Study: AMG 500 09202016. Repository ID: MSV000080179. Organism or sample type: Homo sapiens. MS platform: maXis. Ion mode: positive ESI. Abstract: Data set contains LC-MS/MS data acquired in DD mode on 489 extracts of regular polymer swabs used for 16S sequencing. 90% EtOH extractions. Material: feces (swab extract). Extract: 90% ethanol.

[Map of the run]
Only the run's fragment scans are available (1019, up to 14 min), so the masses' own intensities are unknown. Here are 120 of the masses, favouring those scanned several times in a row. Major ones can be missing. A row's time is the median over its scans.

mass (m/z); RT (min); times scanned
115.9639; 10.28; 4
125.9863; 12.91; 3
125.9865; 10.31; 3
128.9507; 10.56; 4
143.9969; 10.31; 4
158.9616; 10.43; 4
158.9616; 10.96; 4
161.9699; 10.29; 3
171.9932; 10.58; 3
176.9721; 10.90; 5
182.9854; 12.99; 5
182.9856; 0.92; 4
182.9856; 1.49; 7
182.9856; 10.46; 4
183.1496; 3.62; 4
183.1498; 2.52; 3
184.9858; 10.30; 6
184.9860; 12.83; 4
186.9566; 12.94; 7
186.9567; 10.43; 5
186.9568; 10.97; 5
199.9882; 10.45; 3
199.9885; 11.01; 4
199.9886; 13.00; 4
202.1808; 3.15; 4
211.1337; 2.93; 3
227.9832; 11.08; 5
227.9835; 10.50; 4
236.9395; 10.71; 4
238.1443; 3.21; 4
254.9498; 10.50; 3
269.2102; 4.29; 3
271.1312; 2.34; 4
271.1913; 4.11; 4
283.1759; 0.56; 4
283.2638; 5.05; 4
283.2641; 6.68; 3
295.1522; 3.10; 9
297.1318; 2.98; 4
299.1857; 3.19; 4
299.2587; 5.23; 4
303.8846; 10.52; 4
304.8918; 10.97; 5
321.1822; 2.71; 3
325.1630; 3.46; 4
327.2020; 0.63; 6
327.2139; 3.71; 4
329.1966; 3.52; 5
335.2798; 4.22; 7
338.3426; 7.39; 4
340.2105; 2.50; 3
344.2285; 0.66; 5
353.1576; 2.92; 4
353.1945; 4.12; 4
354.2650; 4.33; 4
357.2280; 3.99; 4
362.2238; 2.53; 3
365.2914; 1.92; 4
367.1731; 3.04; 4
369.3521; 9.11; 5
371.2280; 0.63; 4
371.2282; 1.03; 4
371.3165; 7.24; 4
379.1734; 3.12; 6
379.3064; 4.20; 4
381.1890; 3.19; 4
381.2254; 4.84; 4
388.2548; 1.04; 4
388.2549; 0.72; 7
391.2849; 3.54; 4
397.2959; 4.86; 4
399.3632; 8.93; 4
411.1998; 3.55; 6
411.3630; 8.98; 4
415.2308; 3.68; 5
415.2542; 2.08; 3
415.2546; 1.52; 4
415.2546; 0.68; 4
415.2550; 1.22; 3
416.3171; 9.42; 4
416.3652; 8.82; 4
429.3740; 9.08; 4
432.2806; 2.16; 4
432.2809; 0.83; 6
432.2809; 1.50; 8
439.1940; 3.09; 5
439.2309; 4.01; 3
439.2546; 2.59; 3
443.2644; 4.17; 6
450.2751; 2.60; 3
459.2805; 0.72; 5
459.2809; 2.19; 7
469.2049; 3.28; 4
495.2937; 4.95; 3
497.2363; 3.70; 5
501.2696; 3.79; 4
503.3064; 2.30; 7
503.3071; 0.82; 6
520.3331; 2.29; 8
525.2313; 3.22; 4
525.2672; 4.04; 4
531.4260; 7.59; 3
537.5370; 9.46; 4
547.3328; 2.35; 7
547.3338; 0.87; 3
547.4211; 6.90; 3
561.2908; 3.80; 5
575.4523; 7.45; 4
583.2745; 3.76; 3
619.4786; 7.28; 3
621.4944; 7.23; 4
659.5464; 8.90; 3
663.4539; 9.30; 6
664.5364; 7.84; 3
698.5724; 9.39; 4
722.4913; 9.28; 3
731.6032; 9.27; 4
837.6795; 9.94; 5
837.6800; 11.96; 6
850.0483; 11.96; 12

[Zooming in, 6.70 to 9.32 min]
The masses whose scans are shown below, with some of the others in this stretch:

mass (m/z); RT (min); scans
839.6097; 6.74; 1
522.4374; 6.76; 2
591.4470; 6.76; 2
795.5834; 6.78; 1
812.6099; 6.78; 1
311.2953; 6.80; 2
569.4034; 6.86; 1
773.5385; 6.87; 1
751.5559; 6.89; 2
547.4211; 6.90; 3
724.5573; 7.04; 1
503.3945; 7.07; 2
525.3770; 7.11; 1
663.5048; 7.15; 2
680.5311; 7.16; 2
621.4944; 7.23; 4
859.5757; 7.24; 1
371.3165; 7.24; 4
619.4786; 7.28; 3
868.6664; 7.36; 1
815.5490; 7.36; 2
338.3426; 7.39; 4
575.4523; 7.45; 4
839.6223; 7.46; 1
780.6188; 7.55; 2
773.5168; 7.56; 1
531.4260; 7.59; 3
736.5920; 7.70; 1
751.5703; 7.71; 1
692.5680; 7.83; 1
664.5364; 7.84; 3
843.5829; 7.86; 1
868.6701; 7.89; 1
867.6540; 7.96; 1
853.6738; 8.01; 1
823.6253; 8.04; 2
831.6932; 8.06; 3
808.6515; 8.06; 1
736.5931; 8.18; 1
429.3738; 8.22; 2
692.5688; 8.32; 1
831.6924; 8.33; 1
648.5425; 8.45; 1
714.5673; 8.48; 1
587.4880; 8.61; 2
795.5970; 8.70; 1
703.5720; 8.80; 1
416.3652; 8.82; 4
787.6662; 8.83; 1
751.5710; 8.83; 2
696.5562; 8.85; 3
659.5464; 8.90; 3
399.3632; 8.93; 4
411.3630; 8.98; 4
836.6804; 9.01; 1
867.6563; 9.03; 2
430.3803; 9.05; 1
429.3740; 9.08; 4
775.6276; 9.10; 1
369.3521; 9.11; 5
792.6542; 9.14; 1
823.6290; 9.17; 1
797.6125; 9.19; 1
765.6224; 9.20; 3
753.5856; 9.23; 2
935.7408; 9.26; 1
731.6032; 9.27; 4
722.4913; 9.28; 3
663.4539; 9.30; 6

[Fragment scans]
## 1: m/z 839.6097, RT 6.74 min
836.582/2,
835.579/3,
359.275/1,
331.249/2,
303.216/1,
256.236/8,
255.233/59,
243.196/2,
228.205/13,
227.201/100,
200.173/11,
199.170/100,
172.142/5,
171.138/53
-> Tentative composition C44H87O14+. Another ion of the same compound would help confirm this.
Assigned peaks:
- m/z 255.233 C16H31O2+
- m/z 227.201 C14H27O2+
- m/z 199.170 C12H23O2+
- m/z 171.138 C10H19O2+

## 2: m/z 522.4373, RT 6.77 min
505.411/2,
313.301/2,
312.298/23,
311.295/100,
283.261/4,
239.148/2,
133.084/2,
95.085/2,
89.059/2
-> Composition C28H60NO7+; not identified further. Much of the strong signal is not assigned to this ion.

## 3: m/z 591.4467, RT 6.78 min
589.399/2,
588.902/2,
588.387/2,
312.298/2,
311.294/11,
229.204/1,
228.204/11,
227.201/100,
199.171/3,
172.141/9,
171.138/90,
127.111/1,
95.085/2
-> [M+H]+ of C32H62O9; probably CCCCCCCCCCCC(=O)OCCOCCOCCOCCOCCOCCOC(=O)CCCCCCC or a near isomer.
Assigned peaks:
- m/z 311.294 C20H39O2+
- m/z 227.201 C14H27O2+
- m/z 171.138 C10H19O2+

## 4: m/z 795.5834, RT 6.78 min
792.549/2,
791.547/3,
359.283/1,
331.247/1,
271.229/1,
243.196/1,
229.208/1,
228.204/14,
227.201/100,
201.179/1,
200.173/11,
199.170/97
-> [M+H]+ of C42H82O13; a weak lead is CCCCCCCCCCCC(=O)OCCOCCOCCOCCOCCOCCOCCOCCOCCOCCOC(=O)CCCCCCCCC or something close to it.
Assigned peaks:
- m/z 227.201 C14H27O2+
- m/z 199.170 C12H23O2+

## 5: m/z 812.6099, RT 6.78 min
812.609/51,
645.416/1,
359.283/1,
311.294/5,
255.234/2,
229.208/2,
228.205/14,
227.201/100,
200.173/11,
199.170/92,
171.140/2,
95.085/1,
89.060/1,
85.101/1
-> Comes out with scan 4, and together they fit one molecule, C42H82O13, as [M+H]+ there and [M+NH4]+ here. [M+NH4]+ of C42H82O13; probably CCCCCCCCCCCC(=O)OCCOCCOCCOCCOCCOCCOCCOCCOCCOCCOC(=O)CCCCCCCCC or a near isomer.
Assigned peaks:
- m/z 812.609 C42H86NO13+ (precursor)
- m/z 311.294 C20H39O2+
- m/z 227.201 C14H27O2+
- m/z 199.170 C12H23O2+

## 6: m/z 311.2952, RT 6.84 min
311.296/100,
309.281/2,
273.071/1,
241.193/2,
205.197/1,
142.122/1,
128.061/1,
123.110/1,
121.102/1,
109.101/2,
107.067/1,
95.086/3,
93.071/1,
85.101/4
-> Likely formula C20H38O2 ([M+H]+, ion C20H39O2+).

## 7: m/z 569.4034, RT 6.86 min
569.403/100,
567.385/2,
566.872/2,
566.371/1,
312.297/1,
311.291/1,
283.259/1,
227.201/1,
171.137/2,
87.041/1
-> Composition C30H58NaO8+; not identified further. Another ion of the same compound would help confirm this.

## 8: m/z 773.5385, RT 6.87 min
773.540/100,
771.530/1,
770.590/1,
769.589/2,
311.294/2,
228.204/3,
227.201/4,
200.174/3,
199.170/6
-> Composition C40H78NaO12+; not identified further. Another ion of the same compound would help confirm this.

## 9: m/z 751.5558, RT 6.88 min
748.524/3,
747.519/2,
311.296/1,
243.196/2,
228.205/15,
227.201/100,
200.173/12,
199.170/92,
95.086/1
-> Tentative composition C40H79O12+. Another ion of the same compound would help confirm this.
Assigned peaks:
- m/z 227.201 C14H27O2+
- m/z 199.170 C12H23O2+

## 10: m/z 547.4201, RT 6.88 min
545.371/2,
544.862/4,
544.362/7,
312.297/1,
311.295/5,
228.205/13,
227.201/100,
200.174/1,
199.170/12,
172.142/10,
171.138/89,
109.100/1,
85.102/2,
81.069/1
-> [M+H]+ of C30H58O8; a weak lead is CCCCCCCCCCCC(=O)OCCOCCOCCOCCOCCOC(=O)CCCCCCC or something close to it. Likely class: Glycerolipids.
Assigned peaks:
- m/z 311.295 C20H39O2+
- m/z 227.201 C14H27O2+
- m/z 199.170 C12H23O2+
- m/z 171.138 C10H19O2+

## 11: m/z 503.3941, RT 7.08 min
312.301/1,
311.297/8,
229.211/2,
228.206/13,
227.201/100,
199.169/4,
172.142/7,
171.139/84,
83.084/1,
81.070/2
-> [M+H]+ of C28H54O7; a weak lead is CCCCCCCCCCCC(=O)OCCOCCOCCOCCOC(=O)CCCCCCC or something close to it.
Assigned peaks:
- m/z 227.201 C14H27O2+
- m/z 199.169 C12H23O2+
- m/z 171.139 C10H19O2+

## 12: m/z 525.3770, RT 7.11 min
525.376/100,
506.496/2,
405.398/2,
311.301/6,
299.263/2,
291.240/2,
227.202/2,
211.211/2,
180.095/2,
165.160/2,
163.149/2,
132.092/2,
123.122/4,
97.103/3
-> Appears at about the same time as scan 11, and the two masses fit one molecule, C28H54O7, as [M+H]+ there and [M+Na]+ here. The ion is then C28H54NaO7+.

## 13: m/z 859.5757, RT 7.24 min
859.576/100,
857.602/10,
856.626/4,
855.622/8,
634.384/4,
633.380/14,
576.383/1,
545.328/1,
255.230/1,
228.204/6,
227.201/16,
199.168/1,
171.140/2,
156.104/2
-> No confident match or formula.

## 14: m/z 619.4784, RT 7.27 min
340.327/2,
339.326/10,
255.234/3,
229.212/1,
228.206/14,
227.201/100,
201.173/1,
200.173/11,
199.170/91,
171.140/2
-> Tentative composition C34H67O9+. Another ion of the same compound would help confirm this.
Assigned peaks:
- m/z 339.326 C22H43O2+
- m/z 227.201 C14H27O2+
- m/z 199.170 C12H23O2+

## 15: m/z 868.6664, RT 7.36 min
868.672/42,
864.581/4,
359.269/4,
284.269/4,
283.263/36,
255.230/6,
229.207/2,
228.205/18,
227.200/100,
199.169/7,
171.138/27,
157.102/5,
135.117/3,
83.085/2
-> [M+NH4]+ of C46H90O13; a weak lead is CCCCCCCCCCCCCCCC(=O)OCCOCCOCCOCCOCCOCCOCCOCCOCCOCCOC(=O)CCCCCCCCC or something close to it.
Candidates for C46H90O13 [M+NH4]+, with the chance of each:
- 0.43 CCCCCCCCCCCCCCCC(=O)OCCOCCOCCOCCOCCOCCOCCOCCOCCOCCOC(=O)CCCCCCCCC
- 0.14 CCCCCCCCCCCCCCCCCC(=O)OCCOCCOCCOCCOCCOCCOCCOCCOCCOCCOC(=O)CCCCCCC
- 0.07 CCCCCCCCCCCCCC(=O)OCCOCCOCCOCCOCCOCCOCCOCCOCCOCCOC(=O)CCCCCCCCCCC (in silico)
- 0.36 other
Assigned peaks:
- m/z 868.672 C46H94NO13+ (precursor)
- m/z 283.263 C18H35O2+
- m/z 255.230 C16H31O2+
- m/z 227.200 C14H27O2+
- m/z 199.169 C12H23O2+
- m/z 171.138 C10H19O2+

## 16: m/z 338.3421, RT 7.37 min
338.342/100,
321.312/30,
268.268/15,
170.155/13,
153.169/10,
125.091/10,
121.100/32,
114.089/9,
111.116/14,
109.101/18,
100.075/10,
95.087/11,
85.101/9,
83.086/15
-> Composition C22H44NO+; not identified further. This scan alone may not settle the call.

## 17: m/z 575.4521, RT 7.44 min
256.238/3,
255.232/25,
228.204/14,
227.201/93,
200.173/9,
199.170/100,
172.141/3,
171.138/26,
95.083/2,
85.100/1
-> [M+H]+ of C32H62O8; probably CCCCCCCCCCCC(=O)OCCOCCOCCOCCOCCOC(=O)CCCCCCCCC or a near isomer.
Assigned peaks:
- m/z 255.232 C16H31O2+
- m/z 227.201 C14H27O2+
- m/z 199.170 C12H23O2+
- m/z 171.138 C10H19O2+

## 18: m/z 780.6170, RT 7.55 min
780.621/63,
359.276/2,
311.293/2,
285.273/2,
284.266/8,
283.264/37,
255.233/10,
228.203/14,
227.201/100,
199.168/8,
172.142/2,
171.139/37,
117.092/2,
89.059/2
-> Tentative composition C42H86NO11+.
Candidates for C42H82O11 [M+NH4]+, with the chance of each:
- 0.14 CCCCCCCCCCCCCC(=O)OCCOCCOCCOCCOCCOCCOCCOCCOC(=O)CCCCCCCCCCC (in silico)
- 0.86 other
Assigned peaks:
- m/z 780.621 C42H86NO11+ (precursor)
- m/z 283.264 C18H35O2+
- m/z 255.233 C16H31O2+
- m/z 227.201 C14H27O2+
- m/z 199.168 C12H23O2+

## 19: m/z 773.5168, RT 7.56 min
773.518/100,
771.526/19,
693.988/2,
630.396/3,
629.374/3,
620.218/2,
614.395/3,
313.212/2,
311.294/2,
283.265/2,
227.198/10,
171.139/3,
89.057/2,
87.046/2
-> Tentative composition C40H78KO11+. Another ion of the same compound would help confirm this.

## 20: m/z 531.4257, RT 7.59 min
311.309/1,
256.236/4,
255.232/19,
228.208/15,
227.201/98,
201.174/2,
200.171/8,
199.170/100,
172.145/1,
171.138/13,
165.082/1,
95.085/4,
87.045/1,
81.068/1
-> Tentative composition C30H59O7+.
Candidates for C30H58O7 [M+H]+, with the chance of each:
- 0.48 CCCCCCCCCCCC(=O)OCCOCCOCCOCCOC(=O)CCCCCCCCC
- 0.52 other
Assigned peaks:
- m/z 255.232 C16H31O2+
- m/z 227.201 C14H27O2+
- m/z 199.170 C12H23O2+
- m/z 171.138 C10H19O2+
- m/z 95.085 C7H11+

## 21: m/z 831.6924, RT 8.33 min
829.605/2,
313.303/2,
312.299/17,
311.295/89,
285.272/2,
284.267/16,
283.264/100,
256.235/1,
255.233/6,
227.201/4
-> Tentative composition C48H95O10+. Another ion of the same compound would help confirm this.
Assigned peaks:
- m/z 311.295 C20H39O2+
- m/z 283.264 C18H35O2+
- m/z 255.233 C16H31O2+

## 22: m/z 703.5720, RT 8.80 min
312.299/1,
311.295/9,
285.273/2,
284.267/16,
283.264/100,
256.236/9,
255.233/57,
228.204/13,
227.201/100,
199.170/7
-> [M+H]+ of C40H78O9; probably CCCCCCCCCCCCCCCC(=O)OCCOCCOCCOCCOCCOCCOC(=O)CCCCCCCCCCC or a near isomer.
Assigned peaks:
- m/z 311.295 C20H39O2+
- m/z 283.264 C18H35O2+
- m/z 255.233 C16H31O2+
- m/z 227.201 C14H27O2+
- m/z 199.170 C12H23O2+

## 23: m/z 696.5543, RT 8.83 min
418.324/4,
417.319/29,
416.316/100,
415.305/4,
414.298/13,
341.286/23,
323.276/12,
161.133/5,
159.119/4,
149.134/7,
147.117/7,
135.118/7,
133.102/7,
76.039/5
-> [M+H]+ of C44H73NO5; probably CCCCCC=CCC=CCCCCCCCC(=O)OC1CCC2(C)C(CCC3C2CCC2(C)C(C(C)CCC(=O)NCC(=O)O)CCC32)C1 or a near isomer.
Assigned peaks:
- m/z 416.316 C26H42NO3+
- m/z 414.298 C26H40NO3+
- m/z 161.133 C12H17+
- m/z 147.117 C11H15+
- m/z 133.102 C10H13+
- m/z 76.039 C2H6NO2+

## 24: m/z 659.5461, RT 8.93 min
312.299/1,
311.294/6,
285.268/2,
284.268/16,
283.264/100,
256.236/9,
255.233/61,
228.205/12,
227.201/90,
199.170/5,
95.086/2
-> Tentative composition C38H75O8+. Another ion of the same compound would help confirm this.
Assigned peaks:
- m/z 311.294 C20H39O2+
- m/z 283.264 C18H35O2+
- m/z 255.233 C16H31O2+
- m/z 227.201 C14H27O2+
- m/z 199.170 C12H23O2+

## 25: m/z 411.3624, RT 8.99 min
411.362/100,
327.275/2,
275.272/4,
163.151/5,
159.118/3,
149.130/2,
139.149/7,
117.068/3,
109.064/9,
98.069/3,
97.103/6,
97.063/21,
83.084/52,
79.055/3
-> Tentative composition C29H47O+. This scan alone may not settle the call.
Candidates for C29H46O [M+H]+, with the chance of each:
- 0.17 Stigmasta-4,22-dien-3-one, CCC(C=CC(C)C1CCC2C3CCC4=CC(=O)CCC4(C)C3CCC12C)C(C)C
- 0.04 C=C(CCC(C)C1CCC2C3CCC4=CC(=O)CCC4(C)C3CCC12C)C(C)(C)C
- 0.04 CCC(=CCC(C)C)C(C)C1CCC2C3CCC4=CC(=O)CCC4(C)C3CCC12C
- 0.03 C=C(C)C(C)(C)CCC(C)C1CCC2C3CCC4=CC(=O)CCC4(C)C3CCC12C
- 0.72 other
Assigned peaks:
- m/z 411.362 C29H47O+ (precursor)
- m/z 275.272 C20H35+
- m/z 139.149 C10H19+
- m/z 109.064 C7H9O+
- m/z 83.084 C6H11+
- m/z 79.055 C6H7+

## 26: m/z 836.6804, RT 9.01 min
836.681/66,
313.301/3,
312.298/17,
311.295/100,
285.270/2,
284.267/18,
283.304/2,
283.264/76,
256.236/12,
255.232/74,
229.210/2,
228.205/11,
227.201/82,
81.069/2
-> [M+NH4]+ of C46H90O11; a weak lead is CCCCCCCCCCCCCCCCCC(=O)OCCOCCOCCOCCOCCOCCOCCOCCOC(=O)CCCCCCCCCCC or something close to it.
Assigned peaks:
- m/z 836.681 C46H94NO11+ (precursor)
- m/z 311.295 C20H39O2+
- m/z 283.264 C18H35O2+
- m/z 255.232 C16H31O2+
- m/z 227.201 C14H27O2+

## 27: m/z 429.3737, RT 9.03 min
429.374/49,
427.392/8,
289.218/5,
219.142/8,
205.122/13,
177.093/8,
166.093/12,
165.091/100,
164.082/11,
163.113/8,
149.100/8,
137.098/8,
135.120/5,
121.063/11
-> Tentative composition C29H49O2+. This scan alone may not settle the call.
Assigned peaks:
- m/z 429.374 C29H49O2+ (precursor)
- m/z 205.122 C13H17O2+
- m/z 165.091 C10H13O2+

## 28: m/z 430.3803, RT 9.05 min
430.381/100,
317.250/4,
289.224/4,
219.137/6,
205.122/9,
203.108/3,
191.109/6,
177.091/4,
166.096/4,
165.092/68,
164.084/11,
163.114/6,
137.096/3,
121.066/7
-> Low-mass fragments fit 165.092 C10H13O2+, 121.066 C8H9O+.

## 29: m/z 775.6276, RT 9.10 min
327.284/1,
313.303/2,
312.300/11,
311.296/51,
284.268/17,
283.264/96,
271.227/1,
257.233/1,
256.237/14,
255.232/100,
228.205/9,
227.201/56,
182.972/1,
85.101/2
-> Tentative composition C44H87O10+. Another ion of the same compound would help confirm this.
Assigned peaks:
- m/z 311.296 C20H39O2+
- m/z 283.264 C18H35O2+
- m/z 255.232 C16H31O2+
- m/z 227.201 C14H27O2+

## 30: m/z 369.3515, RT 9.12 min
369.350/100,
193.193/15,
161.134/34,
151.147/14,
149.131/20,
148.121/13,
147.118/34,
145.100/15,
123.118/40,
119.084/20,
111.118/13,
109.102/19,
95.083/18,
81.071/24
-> Composition C27H45+; not identified further. This scan alone may not settle the call.

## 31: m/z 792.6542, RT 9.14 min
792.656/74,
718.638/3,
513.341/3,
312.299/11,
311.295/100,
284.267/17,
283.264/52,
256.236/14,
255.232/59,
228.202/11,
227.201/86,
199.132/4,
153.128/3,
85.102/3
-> [M+NH4]+ of C44H86O10; a weak lead is CCCCCCCCCCCCCCCCCC(=O)OCCOCCOCCOCCOCCOCCOCCOC(=O)CCCCCCCCCCC or something close to it.
Assigned peaks:
- m/z 792.656 C44H90NO10+ (precursor)
- m/z 311.295 C20H39O2+
- m/z 283.264 C18H35O2+
- m/z 255.232 C16H31O2+
- m/z 227.201 C14H27O2+

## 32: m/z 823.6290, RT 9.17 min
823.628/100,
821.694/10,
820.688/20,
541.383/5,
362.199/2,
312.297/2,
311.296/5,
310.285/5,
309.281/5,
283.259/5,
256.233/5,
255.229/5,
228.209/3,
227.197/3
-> Unknown.

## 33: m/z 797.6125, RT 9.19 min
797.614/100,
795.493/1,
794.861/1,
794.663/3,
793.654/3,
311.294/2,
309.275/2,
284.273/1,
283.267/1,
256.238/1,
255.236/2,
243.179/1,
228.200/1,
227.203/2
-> Appears at about the same time as scan 31, and together they fit one molecule, C44H86O10, as [M+NH4]+ there and [M+Na]+ here. That would make the ion C44H86NaO10+.

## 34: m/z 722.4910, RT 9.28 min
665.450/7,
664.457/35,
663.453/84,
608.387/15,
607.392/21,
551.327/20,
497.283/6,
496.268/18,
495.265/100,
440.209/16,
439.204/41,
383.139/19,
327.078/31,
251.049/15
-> Tentative composition C44H69NO5P+.
Assigned peaks:
- m/z 663.453 C42H64O4P+ (loss of C2H5NO)
- m/z 608.387 C37H55NO4P+
- m/z 607.392 C38H56O4P+
- m/z 551.327 C34H48O4P+
- m/z 497.283 C30H42O4P+
- m/z 495.265 C30H40O4P+
- m/z 439.204 C26H32O4P+
- m/z 383.139 C22H24O4P+

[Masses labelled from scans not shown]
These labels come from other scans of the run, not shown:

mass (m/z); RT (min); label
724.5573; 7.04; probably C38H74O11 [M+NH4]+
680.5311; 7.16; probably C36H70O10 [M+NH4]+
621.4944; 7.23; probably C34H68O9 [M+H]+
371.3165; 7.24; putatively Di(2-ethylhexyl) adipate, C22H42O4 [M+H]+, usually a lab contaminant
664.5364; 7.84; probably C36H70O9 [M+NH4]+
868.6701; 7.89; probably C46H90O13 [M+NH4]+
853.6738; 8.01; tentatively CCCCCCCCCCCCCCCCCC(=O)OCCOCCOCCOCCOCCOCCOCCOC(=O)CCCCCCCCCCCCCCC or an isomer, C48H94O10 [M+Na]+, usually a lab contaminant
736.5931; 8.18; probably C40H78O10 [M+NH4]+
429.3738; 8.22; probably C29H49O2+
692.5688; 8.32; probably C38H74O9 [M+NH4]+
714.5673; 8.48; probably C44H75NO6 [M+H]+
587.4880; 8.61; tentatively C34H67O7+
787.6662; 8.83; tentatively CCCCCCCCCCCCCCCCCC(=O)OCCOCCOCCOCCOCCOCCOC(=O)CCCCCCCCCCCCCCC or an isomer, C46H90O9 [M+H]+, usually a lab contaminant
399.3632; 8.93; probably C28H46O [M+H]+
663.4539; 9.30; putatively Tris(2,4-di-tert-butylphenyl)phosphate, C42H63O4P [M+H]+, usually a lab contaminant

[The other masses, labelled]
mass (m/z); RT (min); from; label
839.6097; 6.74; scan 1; tentatively C44H87O14+
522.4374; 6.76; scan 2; probably C28H60NO7+ (the spectrum may be mixed)
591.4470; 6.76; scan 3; likely CCCCCCCCCCCC(=O)OCCOCCOCCOCCOCCOCCOC(=O)CCCCCCC or an isomer, C32H62O9 [M+H]+, usually a lab contaminant
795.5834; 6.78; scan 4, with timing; probably [M+H]+ of the molecule that gives 812.6099 (C42H82O13), usually a lab contaminant
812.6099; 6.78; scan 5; likely CCCCCCCCCCCC(=O)OCCOCCOCCOCCOCCOCCOCCOCCOCCOCCOC(=O)CCCCCCCCC or an isomer, C42H82O13 [M+NH4]+, usually a lab contaminant
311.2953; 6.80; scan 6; probably C20H38O2 [M+H]+
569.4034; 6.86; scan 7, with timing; probably [M+Na]+ of the molecule that gives 547.4211 (tentatively CCCCCCCCCCCC(=O)OCCOCCOCCOCCOCCOC(=O)CCCCCCC or an isomer), usually a lab contaminant
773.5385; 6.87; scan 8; probably C40H78NaO12+
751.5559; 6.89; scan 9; tentatively C40H79O12+
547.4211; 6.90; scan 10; tentatively CCCCCCCCCCCC(=O)OCCOCCOCCOCCOCCOC(=O)CCCCCCC or an isomer, C30H58O8 [M+H]+, usually a lab contaminant
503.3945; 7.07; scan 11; tentatively CCCCCCCCCCCC(=O)OCCOCCOCCOCCOC(=O)CCCCCCC or an isomer, C28H54O7 [M+H]+, usually a lab contaminant
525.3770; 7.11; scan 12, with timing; probably [M+Na]+ of the molecule that gives 503.3945 (tentatively CCCCCCCCCCCC(=O)OCCOCCOCCOCCOC(=O)CCCCCCC or an isomer), usually a lab contaminant
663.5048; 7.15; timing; probably [M+H]+ of the molecule that gives 680.5311 (C36H70O10)
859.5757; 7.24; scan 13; not assigned
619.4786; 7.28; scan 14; tentatively C34H67O9+
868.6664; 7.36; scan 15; tentatively CCCCCCCCCCCCCCCC(=O)OCCOCCOCCOCCOCCOCCOCCOCCOCCOCCOC(=O)CCCCCCCCC or an isomer, C46H90O13 [M+NH4]+, usually a lab contaminant
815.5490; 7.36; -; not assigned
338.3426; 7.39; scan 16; probably C22H44NO+
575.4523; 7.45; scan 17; likely CCCCCCCCCCCC(=O)OCCOCCOCCOCCOCCOC(=O)CCCCCCCCC or an isomer, C32H62O8 [M+H]+, usually a lab contaminant
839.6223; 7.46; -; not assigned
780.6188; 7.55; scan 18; tentatively C42H86NO11+
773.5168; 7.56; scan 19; tentatively C40H78KO11+
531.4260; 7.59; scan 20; tentatively C30H59O7+
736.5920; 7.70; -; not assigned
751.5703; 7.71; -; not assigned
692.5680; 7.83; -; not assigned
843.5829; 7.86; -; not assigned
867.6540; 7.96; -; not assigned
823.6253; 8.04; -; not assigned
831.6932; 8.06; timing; probably [M+H]+ of the molecule that gives 853.6738 (C48H94O10), usually a lab contaminant
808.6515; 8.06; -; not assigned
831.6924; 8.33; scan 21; tentatively C48H95O10+
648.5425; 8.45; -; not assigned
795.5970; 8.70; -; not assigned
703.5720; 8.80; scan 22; likely CCCCCCCCCCCCCCCC(=O)OCCOCCOCCOCCOCCOCCOC(=O)CCCCCCCCCCC or an isomer, C40H78O9 [M+H]+, usually a lab contaminant
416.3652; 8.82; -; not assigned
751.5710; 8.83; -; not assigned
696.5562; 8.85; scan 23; likely CCCCCC=CCC=CCCCCCCCC(=O)OC1CCC2(C)C(CCC3C2CCC2(C)C(C(C)CCC(=O)NCC(=O)O)CCC32)C1 or an isomer, C44H73NO5 [M+H]+
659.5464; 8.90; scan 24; tentatively C38H75O8+
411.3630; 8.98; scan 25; tentatively C29H47O+
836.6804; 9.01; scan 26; tentatively CCCCCCCCCCCCCCCCCC(=O)OCCOCCOCCOCCOCCOCCOCCOCCOC(=O)CCCCCCCCCCC or an isomer, C46H90O11 [M+NH4]+, usually a lab contaminant
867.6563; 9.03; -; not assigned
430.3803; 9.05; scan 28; not assigned
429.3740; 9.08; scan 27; tentatively C29H49O2+
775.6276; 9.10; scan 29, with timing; probably [M+H]+ of the molecule that gives 792.6542 (C44H86O10), usually a lab contaminant
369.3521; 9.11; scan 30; probably C27H45+
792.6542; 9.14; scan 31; tentatively CCCCCCCCCCCCCCCCCC(=O)OCCOCCOCCOCCOCCOCCOCCOC(=O)CCCCCCCCCCC or an isomer, C44H86O10 [M+NH4]+, usually a lab contaminant
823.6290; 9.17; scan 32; not assigned
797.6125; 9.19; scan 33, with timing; probably [M+Na]+ of the molecule that gives 792.6542 (C44H86O10), usually a lab contaminant
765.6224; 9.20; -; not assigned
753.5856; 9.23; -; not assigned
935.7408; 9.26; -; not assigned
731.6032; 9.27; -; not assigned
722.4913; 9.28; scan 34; tentatively C44H69NO5P+

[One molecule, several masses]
- At 6.78 min, 2 masses probably come from one molecule, likely CCCCCCCCCCCC(=O)OCCOCCOCCOCCOCCOCCOCCOCCOCCOCCOC(=O)CCCCCCCCC or an isomer (C42H82O13), usually a lab contaminant: 812.6099 [M+NH4]+ and 795.5834 [M+H]+.
- At 6.90 min, 2 masses probably come from one molecule, tentatively CCCCCCCCCCCC(=O)OCCOCCOCCOCCOCCOC(=O)CCCCCCC or an isomer (C30H58O8), usually a lab contaminant: 547.4211 [M+H]+ and 569.4034 [M+Na]+.
- At 7.07 min, 2 masses probably come from one molecule, tentatively CCCCCCCCCCCC(=O)OCCOCCOCCOCCOC(=O)CCCCCCC or an isomer (C28H54O7), usually a lab contaminant: 503.3945 [M+H]+ and 525.3770 [M+Na]+.
- At 7.16 min, 2 masses probably come from one molecule, C36H70O10: 680.5311 [M+NH4]+ and 663.5048 [M+H]+.
- At 8.01 min, 2 masses probably come from one molecule, tentatively CCCCCCCCCCCCCCCCCC(=O)OCCOCCOCCOCCOCCOCCOCCOC(=O)CCCCCCCCCCCCCCC or an isomer (C48H94O10), usually a lab contaminant: 853.6738 [M+Na]+ and 831.6932 [M+H]+.
- At 9.14 min, 3 masses probably come from one molecule, tentatively CCCCCCCCCCCCCCCCCC(=O)OCCOCCOCCOCCOCCOCCOCCOC(=O)CCCCCCCCCCC or an isomer (C44H86O10), usually a lab contaminant: 792.6542 [M+NH4]+, 775.6276 [M+H]+ and 797.6125 [M+Na]+.